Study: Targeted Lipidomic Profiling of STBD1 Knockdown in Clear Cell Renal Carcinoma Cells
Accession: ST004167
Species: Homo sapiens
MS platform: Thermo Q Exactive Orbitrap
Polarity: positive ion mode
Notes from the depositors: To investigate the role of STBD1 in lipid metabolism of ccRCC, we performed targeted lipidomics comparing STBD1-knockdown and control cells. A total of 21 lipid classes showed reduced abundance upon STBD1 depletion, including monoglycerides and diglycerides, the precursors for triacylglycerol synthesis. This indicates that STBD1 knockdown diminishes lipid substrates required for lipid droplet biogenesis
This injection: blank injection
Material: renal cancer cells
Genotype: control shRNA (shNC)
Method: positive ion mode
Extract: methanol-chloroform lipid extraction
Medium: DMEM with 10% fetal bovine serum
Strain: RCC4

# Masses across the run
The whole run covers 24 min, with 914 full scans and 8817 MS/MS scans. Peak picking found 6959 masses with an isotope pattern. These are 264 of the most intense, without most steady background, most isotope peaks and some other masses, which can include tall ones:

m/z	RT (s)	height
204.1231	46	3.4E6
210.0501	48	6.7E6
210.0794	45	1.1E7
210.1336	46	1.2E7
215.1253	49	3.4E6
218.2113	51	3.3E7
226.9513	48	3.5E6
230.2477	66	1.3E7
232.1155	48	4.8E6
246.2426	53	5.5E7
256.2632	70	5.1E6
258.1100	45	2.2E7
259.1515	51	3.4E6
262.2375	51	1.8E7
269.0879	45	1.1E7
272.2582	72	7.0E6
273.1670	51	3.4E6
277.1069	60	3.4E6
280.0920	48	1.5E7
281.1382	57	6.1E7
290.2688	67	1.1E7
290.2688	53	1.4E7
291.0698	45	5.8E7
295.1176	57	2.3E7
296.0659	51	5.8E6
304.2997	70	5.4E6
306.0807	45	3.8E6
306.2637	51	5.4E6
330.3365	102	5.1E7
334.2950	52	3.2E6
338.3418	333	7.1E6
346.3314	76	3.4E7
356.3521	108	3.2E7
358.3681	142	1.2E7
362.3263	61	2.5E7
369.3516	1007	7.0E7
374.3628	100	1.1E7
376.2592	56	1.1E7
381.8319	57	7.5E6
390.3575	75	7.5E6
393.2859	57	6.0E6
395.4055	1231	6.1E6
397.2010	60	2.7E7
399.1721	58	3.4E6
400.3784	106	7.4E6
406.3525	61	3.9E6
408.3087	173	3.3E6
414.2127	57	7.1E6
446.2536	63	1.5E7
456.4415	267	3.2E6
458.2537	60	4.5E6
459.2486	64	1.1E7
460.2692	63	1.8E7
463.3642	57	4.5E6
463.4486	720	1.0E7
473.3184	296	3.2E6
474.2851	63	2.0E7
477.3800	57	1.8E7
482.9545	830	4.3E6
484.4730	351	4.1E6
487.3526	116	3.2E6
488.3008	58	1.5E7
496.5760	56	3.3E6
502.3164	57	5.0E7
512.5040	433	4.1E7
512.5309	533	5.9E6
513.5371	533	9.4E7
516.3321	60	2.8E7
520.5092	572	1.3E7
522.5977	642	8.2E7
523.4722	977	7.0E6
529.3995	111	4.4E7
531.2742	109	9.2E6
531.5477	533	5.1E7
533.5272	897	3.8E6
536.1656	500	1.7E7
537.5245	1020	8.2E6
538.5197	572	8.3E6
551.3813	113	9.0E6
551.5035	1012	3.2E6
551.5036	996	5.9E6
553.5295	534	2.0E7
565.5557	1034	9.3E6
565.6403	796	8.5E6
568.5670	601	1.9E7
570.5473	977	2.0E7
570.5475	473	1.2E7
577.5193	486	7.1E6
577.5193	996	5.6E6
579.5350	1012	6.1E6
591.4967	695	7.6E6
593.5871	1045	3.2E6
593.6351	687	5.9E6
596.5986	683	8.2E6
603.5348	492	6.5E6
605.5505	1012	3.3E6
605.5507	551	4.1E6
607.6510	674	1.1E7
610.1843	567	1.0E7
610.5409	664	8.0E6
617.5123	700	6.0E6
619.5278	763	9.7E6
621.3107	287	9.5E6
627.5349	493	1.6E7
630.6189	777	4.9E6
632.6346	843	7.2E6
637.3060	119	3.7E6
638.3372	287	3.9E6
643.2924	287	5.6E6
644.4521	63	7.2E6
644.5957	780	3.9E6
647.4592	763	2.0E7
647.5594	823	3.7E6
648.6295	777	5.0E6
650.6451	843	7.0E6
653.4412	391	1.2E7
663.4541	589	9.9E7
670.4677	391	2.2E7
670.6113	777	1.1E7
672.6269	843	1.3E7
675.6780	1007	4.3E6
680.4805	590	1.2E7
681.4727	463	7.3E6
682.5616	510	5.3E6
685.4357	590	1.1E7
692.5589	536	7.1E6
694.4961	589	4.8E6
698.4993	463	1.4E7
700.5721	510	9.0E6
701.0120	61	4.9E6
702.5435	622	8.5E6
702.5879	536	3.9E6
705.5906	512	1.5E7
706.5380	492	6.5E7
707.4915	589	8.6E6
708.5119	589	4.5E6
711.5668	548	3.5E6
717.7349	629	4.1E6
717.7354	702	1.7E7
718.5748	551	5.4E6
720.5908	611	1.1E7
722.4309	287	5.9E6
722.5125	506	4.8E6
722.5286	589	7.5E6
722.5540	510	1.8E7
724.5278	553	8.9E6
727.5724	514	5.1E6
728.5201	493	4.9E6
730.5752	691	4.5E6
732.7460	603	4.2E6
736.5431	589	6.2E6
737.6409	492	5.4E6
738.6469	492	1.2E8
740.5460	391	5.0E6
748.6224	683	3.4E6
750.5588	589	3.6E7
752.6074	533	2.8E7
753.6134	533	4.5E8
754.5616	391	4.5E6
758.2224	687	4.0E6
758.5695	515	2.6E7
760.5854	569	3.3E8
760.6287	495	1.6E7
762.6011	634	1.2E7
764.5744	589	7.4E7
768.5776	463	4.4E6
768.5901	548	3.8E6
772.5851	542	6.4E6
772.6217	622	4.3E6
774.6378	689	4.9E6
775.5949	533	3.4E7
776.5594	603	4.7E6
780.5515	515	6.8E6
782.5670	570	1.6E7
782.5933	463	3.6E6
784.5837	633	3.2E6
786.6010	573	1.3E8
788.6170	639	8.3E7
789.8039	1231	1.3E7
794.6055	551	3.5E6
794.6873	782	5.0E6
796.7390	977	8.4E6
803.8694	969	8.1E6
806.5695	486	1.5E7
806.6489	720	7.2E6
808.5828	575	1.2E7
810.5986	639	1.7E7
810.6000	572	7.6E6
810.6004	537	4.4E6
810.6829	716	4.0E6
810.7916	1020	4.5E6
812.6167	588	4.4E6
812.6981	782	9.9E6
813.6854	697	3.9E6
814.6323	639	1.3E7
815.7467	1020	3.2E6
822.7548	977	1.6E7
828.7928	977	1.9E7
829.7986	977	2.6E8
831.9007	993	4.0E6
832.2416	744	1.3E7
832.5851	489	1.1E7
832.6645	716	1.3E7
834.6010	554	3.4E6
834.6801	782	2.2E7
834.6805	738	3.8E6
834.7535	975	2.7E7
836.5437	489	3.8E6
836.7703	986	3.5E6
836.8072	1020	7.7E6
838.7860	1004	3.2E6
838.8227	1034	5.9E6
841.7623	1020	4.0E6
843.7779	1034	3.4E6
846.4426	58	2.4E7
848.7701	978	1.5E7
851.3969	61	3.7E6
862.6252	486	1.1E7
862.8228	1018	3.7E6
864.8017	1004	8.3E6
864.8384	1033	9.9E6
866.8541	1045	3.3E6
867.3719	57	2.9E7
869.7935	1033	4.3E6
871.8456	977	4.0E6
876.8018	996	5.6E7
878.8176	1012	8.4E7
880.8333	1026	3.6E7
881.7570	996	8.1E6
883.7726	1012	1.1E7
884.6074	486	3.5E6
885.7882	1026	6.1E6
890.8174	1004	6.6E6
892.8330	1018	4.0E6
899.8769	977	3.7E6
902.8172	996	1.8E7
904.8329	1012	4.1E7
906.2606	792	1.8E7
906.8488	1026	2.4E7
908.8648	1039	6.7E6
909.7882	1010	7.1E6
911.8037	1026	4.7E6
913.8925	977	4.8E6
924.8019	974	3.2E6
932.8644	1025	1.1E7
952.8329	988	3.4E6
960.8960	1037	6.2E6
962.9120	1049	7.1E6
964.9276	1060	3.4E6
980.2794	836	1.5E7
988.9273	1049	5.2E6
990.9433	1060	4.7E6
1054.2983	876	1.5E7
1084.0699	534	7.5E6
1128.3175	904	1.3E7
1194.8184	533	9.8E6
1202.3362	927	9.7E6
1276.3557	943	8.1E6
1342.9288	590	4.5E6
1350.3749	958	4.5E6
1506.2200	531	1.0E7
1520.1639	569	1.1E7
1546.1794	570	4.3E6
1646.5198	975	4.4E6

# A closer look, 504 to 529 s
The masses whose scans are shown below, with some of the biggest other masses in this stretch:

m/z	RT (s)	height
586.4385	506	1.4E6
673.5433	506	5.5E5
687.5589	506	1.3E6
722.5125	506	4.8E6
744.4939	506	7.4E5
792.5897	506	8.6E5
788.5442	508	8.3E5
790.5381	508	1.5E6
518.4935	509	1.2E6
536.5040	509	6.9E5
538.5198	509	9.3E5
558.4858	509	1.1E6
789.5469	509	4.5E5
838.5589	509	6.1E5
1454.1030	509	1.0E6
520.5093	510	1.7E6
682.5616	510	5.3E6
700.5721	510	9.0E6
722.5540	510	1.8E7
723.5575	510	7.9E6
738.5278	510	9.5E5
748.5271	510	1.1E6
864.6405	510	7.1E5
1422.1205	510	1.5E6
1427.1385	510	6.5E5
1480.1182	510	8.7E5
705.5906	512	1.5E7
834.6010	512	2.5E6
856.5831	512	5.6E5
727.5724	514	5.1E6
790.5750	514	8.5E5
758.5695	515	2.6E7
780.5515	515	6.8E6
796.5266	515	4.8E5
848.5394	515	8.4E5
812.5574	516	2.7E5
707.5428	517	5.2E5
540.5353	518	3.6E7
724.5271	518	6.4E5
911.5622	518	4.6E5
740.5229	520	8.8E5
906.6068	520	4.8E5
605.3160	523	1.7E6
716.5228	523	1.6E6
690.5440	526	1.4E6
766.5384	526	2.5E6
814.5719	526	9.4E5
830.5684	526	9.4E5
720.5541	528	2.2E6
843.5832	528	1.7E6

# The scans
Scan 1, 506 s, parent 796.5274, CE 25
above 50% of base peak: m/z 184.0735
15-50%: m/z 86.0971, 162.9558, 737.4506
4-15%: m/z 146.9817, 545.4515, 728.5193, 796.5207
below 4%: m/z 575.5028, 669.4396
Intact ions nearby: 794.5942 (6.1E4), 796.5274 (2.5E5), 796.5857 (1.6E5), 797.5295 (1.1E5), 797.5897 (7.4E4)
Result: Likely the lipid PC 34:2 (C42H80NO8P, [M+K]+). This ion alone may not settle the call. (p = 0.74).
Assigned peaks: 86.0971 = C5H12N+; 162.9558 = C2H5KO4P+; 796.5207 = C42H80KNO8P+ precursor

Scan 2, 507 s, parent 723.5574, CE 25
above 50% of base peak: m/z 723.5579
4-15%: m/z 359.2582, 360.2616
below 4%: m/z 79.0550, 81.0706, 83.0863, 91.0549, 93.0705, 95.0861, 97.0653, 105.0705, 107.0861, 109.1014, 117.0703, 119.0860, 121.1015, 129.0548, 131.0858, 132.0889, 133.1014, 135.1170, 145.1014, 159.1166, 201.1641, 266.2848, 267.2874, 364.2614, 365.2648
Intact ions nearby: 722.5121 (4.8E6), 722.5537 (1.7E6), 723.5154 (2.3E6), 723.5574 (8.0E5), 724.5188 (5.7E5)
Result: By mass alone: 145.1014 C11H13+, 135.1170 C10H15+, 133.1014 C10H13+, 131.0858 C10H11+, 129.0548 C6H9O3+, 121.1015 C9H13+, 119.0860 C9H11+, 117.0703 C9H9+, 109.1014 C8H13+, 107.0861 C8H11+, 105.0705 C8H9+, 97.0653 C6H9O+, 95.0861 C7H11+, 93.0705 C7H9+, 91.0549 C7H7+, 83.0863 C6H11+, 81.0706 C6H9+, 79.0550 C6H7+. No confident formula. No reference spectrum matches. The spectrum may be mixed.

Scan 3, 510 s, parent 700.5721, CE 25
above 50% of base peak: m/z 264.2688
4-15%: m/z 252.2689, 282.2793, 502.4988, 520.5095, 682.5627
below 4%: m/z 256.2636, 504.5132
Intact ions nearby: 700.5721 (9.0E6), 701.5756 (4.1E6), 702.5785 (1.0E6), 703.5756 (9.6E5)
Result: Fragments are those of a hexosylceramide. Mass fits HexCer 18:1;O2/16:0, C40H77NO8, as [M+H]+.
Assigned peaks: 252.2689 = C17H34N+

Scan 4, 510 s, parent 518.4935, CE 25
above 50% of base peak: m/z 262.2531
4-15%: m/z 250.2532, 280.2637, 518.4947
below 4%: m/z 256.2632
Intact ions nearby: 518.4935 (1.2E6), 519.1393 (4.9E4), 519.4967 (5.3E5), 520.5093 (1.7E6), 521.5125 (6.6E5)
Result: Composition C34H64NO2+; not identified further.

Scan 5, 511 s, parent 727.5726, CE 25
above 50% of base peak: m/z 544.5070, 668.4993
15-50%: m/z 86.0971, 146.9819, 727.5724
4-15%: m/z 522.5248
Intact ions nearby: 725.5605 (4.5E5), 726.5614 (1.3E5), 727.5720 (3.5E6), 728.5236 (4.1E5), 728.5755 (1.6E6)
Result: Composition C39H81N2NaO6P+; not identified further.

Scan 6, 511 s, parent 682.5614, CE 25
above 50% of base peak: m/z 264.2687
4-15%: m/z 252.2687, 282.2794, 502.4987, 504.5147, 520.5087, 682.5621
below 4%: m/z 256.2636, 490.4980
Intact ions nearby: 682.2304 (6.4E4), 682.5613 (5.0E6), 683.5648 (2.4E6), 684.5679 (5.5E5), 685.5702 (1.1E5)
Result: Elutes with scan 3, and together they fit one molecule, C40H77NO8, as [M+H]+ there and [M+H-H2O]+ here. The ion is then C40H76NO7+.

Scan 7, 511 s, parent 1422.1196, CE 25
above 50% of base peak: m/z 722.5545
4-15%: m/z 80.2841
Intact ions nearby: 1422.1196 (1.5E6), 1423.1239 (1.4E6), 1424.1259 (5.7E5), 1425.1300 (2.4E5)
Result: Elutes with scan 3, and the two masses fit one molecule, C40H77NO8, as [M+H]+ there and [2M+Na]+ here. That would make the ion C80H154N2NaO16+.

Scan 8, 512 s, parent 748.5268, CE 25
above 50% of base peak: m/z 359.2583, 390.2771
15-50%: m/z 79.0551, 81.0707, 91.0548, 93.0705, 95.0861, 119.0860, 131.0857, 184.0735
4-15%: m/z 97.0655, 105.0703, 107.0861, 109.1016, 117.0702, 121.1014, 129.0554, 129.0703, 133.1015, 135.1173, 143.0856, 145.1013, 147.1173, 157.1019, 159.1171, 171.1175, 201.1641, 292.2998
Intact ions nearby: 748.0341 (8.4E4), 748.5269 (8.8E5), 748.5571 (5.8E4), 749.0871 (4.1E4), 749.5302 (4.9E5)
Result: Composition C43H75NO7P+; not identified further. (p = 0.96). Likely class: Glycerophospholipids.
Assigned peaks: 79.0551 = C6H7+; 81.0707 = C6H9+; 91.0548 = C7H7+; 93.0705 = C7H9+; 95.0861 = C7H11+; 97.0655 = C6H9O+; 105.0703 = C8H9+; 107.0861 = C8H11+; 109.1016 = C8H13+; 117.0702 = C9H9+; 119.0860 = C9H11+; 121.1014 = C9H13+; 129.0554 = C6H9O3+; 129.0703 = C10H9+; 131.0857 = C10H11+; 133.1015 = C10H13+; 135.1173 = C10H15+; 143.0856 = C11H11+; 145.1013 = C11H13+; 147.1173 = C11H15+; 157.1019 = C12H13+; 159.1171 = C12H15+; 171.1175 = C13H15+; 184.0735 = C5H15NO4P+; 201.1641 = C15H21+; 390.2771 = C24H38O4+•

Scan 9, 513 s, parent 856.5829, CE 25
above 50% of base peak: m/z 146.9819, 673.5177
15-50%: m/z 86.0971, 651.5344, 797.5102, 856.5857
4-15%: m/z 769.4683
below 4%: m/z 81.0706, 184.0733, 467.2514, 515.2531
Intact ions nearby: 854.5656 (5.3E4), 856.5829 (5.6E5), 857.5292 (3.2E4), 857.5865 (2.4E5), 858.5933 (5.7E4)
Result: A weak lead: PC 40:6, C48H84NO8P, [M+Na]+. (p = 0.60).
Assigned peaks: 86.0971 = C5H12N+; 146.9819 = C2H5NaO4P+; 673.5177 = C36H75NaO7P+; 856.5857 = C48H84NNaO8P+ precursor

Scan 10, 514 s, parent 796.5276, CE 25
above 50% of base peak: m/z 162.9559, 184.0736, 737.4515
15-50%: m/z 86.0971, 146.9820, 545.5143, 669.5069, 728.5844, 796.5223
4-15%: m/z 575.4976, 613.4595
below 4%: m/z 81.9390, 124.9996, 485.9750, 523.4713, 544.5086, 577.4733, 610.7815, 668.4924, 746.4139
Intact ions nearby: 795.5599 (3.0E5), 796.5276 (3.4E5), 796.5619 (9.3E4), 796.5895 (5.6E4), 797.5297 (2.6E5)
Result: Tentative composition C42H80KNO8P+. (p = 0.50).
Assigned peaks: 86.0971 = C5H12N+; 162.9559 = C2H5KO4P+; 796.5223 = C42H80KNO8P+ precursor

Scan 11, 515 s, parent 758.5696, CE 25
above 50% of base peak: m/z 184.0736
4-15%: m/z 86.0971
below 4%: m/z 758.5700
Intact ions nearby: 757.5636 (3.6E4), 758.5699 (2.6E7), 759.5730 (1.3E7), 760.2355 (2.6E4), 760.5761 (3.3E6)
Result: Comes out with scan 1, and together they fit one molecule, C42H80NO8P, as [M+K]+ there and [M+H]+ here. Lipid PC 34:2 (C42H80NO8P, [M+H]+); chains and positions are not fixed. (p = 0.99).
Assigned peaks: 86.0971 = C5H12N+; 184.0736 = C5H15NO4P+; 758.5700 = C42H81NO8P+ precursor

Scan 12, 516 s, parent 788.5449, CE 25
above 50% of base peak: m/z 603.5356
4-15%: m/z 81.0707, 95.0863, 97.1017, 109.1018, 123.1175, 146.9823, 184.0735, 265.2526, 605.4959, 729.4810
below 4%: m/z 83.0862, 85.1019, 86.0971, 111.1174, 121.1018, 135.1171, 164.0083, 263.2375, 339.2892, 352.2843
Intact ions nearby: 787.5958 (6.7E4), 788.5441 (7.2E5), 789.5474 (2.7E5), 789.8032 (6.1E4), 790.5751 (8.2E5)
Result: Composition C42H79NO10P+; not identified further.

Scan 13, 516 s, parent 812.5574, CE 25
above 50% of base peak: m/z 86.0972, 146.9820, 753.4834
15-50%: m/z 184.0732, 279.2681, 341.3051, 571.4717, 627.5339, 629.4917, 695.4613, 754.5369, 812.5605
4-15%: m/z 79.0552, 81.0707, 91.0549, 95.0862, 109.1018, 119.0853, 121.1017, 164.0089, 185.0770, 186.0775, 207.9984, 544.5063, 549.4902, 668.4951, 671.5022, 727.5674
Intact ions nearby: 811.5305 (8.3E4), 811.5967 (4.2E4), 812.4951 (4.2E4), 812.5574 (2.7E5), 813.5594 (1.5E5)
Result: Likely the lipid PC O-38:7 (C46H80NO7P, [M+Na]+). This ion alone may not settle the call. (p = 0.88).
Assigned peaks: 79.0552 = C6H7+; 81.0707 = C6H9+; 86.0972 = C5H12N+; 91.0549 = C7H7+; 95.0862 = C7H11+; 109.1018 = C8H13+; 119.0853 = C9H11+; 121.1017 = C9H13+; 146.9820 = C2H5NaO4P+; 164.0089 = C2H8NNaO4P+; 207.9984 = C3H8NNaO6P+; 279.2681 = C17H36NaO+; 549.4902 = C35H65O4+; 571.4717 = C35H64NaO4+; 627.5339 = C39H72NaO4+; 812.5605 = C46H80NNaO7P+ precursor

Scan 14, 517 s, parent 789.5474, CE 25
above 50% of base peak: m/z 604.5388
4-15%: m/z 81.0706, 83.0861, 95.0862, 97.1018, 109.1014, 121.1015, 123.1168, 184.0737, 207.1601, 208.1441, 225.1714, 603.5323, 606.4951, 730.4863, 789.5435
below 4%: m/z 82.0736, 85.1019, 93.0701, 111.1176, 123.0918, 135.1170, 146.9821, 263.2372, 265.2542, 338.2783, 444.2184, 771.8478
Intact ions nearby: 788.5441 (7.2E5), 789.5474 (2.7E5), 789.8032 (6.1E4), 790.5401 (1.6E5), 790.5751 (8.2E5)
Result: Lipid PS 36:2 (C42H78NO10P, [M+H]+); chains and positions are not fixed. The selected precursor is its M+1 isotope peak. (p = 0.92)

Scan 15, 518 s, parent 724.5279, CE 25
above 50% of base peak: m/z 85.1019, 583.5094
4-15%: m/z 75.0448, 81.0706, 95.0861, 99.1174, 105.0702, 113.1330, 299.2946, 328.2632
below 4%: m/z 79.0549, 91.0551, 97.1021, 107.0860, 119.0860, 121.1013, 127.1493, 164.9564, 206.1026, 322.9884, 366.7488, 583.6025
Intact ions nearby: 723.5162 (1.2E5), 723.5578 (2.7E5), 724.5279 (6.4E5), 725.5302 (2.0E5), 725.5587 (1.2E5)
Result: Composition C41H75NO7P+; not identified further.

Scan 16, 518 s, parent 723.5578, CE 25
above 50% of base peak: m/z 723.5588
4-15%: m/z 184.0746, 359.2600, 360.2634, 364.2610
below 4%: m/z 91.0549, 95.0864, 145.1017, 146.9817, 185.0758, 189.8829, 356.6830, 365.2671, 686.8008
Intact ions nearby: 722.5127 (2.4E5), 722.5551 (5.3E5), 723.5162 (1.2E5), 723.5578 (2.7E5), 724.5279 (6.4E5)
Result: By mass alone: 145.1017 C11H13+, 95.0864 C7H11+, 91.0549 C7H7+. No confident formula. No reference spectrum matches.

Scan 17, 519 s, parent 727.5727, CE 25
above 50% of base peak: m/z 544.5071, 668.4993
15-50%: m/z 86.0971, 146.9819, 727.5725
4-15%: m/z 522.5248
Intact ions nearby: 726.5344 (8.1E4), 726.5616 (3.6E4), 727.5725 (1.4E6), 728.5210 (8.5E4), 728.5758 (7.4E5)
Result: Composition C39H81N2NaO6P+; not identified further.

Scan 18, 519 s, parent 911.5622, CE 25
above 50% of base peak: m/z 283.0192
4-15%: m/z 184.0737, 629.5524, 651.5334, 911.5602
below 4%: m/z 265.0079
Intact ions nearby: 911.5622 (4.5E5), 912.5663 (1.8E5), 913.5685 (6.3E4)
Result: Composition C47H85NaO13P+; not identified further.

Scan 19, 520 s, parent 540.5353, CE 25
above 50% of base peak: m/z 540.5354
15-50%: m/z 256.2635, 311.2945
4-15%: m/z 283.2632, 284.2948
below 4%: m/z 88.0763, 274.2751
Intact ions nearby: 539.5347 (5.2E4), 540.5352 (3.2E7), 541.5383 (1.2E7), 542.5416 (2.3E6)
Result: Composition C34H70NO3+; not identified further.

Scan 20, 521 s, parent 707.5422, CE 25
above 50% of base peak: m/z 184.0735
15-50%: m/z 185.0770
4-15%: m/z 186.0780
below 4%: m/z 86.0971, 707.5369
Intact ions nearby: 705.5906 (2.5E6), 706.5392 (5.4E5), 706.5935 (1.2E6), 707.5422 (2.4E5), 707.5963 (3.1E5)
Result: Likely the lipid PC 30:0 (C38H76NO8P, [M+H]+). The selected precursor is its M+1 isotope peak. (p = 0.89) The spectrum may be mixed.

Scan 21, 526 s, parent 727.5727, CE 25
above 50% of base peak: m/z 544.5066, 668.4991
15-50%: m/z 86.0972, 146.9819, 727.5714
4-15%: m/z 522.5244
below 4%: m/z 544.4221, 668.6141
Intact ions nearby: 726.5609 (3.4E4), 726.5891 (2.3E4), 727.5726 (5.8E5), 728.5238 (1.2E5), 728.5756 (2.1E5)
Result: Composition C39H81N2NaO6P+; not identified further.

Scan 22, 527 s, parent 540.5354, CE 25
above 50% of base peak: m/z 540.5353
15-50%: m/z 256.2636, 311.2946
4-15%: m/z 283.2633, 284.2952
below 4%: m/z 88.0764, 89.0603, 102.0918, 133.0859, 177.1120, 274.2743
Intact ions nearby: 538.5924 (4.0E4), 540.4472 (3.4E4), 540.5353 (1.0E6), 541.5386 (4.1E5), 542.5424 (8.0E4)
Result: Composition C34H70NO3+; not identified further.

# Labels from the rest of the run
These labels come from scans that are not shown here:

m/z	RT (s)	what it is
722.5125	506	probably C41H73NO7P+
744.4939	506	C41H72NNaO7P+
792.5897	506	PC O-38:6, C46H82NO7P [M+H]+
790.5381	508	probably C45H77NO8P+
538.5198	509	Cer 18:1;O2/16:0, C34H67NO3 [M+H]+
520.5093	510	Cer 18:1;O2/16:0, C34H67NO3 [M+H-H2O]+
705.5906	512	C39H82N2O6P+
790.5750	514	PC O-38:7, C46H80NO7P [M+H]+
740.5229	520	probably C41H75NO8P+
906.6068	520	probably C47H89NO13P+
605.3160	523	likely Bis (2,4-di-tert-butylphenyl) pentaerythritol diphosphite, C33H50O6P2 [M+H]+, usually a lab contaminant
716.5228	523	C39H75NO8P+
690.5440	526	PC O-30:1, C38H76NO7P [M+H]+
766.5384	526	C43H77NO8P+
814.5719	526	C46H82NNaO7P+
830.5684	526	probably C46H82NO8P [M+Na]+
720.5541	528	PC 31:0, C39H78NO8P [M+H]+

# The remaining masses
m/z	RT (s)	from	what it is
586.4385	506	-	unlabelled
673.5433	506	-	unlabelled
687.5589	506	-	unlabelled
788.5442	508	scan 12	probably C42H79NO10P+
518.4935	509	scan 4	probably C34H64NO2+
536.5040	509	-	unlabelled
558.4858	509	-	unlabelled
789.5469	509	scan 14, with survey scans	probably an isotope peak of 788.5442
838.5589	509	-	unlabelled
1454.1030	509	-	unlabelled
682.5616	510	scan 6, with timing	probably [M+H-H2O]+ of the molecule that gives 700.5721 (HexCer 18:1;O2/16:0)
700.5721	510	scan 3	HexCer 18:1;O2/16:0, C40H77NO8 [M+H]+
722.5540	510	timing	probably [M+Na]+ of the molecule that gives 700.5721 (HexCer 18:1;O2/16:0)
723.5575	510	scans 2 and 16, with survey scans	probably an isotope peak of 722.5540
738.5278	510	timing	probably [M+K]+ of the molecule that gives 700.5721 (HexCer 18:1;O2/16:0)
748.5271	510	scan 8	C43H75NO7P+
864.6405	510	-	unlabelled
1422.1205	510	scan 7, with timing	probably [2M+Na]+ of the molecule that gives 700.5721 (HexCer 18:1;O2/16:0)
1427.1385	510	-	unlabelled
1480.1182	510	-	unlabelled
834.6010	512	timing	probably [M+H]+ of the molecule that gives 856.5831 (tentatively PC 40:6)
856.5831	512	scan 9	tentatively PC 40:6, C48H84NO8P [M+Na]+
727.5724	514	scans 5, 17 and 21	probably C39H81N2NaO6P+
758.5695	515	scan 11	PC 34:2, C42H80NO8P [M+H]+
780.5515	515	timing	probably [M+Na]+ of the molecule that gives 758.5695 (PC 34:2)
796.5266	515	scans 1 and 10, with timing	probably [M+K]+ of the molecule that gives 758.5695 (PC 34:2)
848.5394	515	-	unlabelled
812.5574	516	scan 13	likely PC O-38:7, C46H80NO7P [M+Na]+
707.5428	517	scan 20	perhaps an isotope peak of C38H77NO8P+
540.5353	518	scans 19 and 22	probably C34H70NO3+
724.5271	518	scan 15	probably C41H75NO7P+
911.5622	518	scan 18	probably C47H85NaO13P+
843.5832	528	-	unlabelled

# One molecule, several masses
- At 510 s, 5 masses probably come from one molecule, HexCer 18:1;O2/16:0 (C40H77NO8): 700.5721 [M+H]+, 722.5540 [M+Na]+, 738.5278 [M+K]+, 682.5616 [M+H-H2O]+ and 1422.1205 [2M+Na]+.
- At 512 s, 2 masses probably come from one molecule, tentatively PC 40:6 (C48H84NO8P): 856.5831 [M+Na]+ and 834.6010 [M+H]+.
- At 515 s, 3 masses probably come from one molecule, PC 34:2 (C42H80NO8P): 758.5695 [M+H]+, 780.5515 [M+Na]+ and 796.5266 [M+K]+.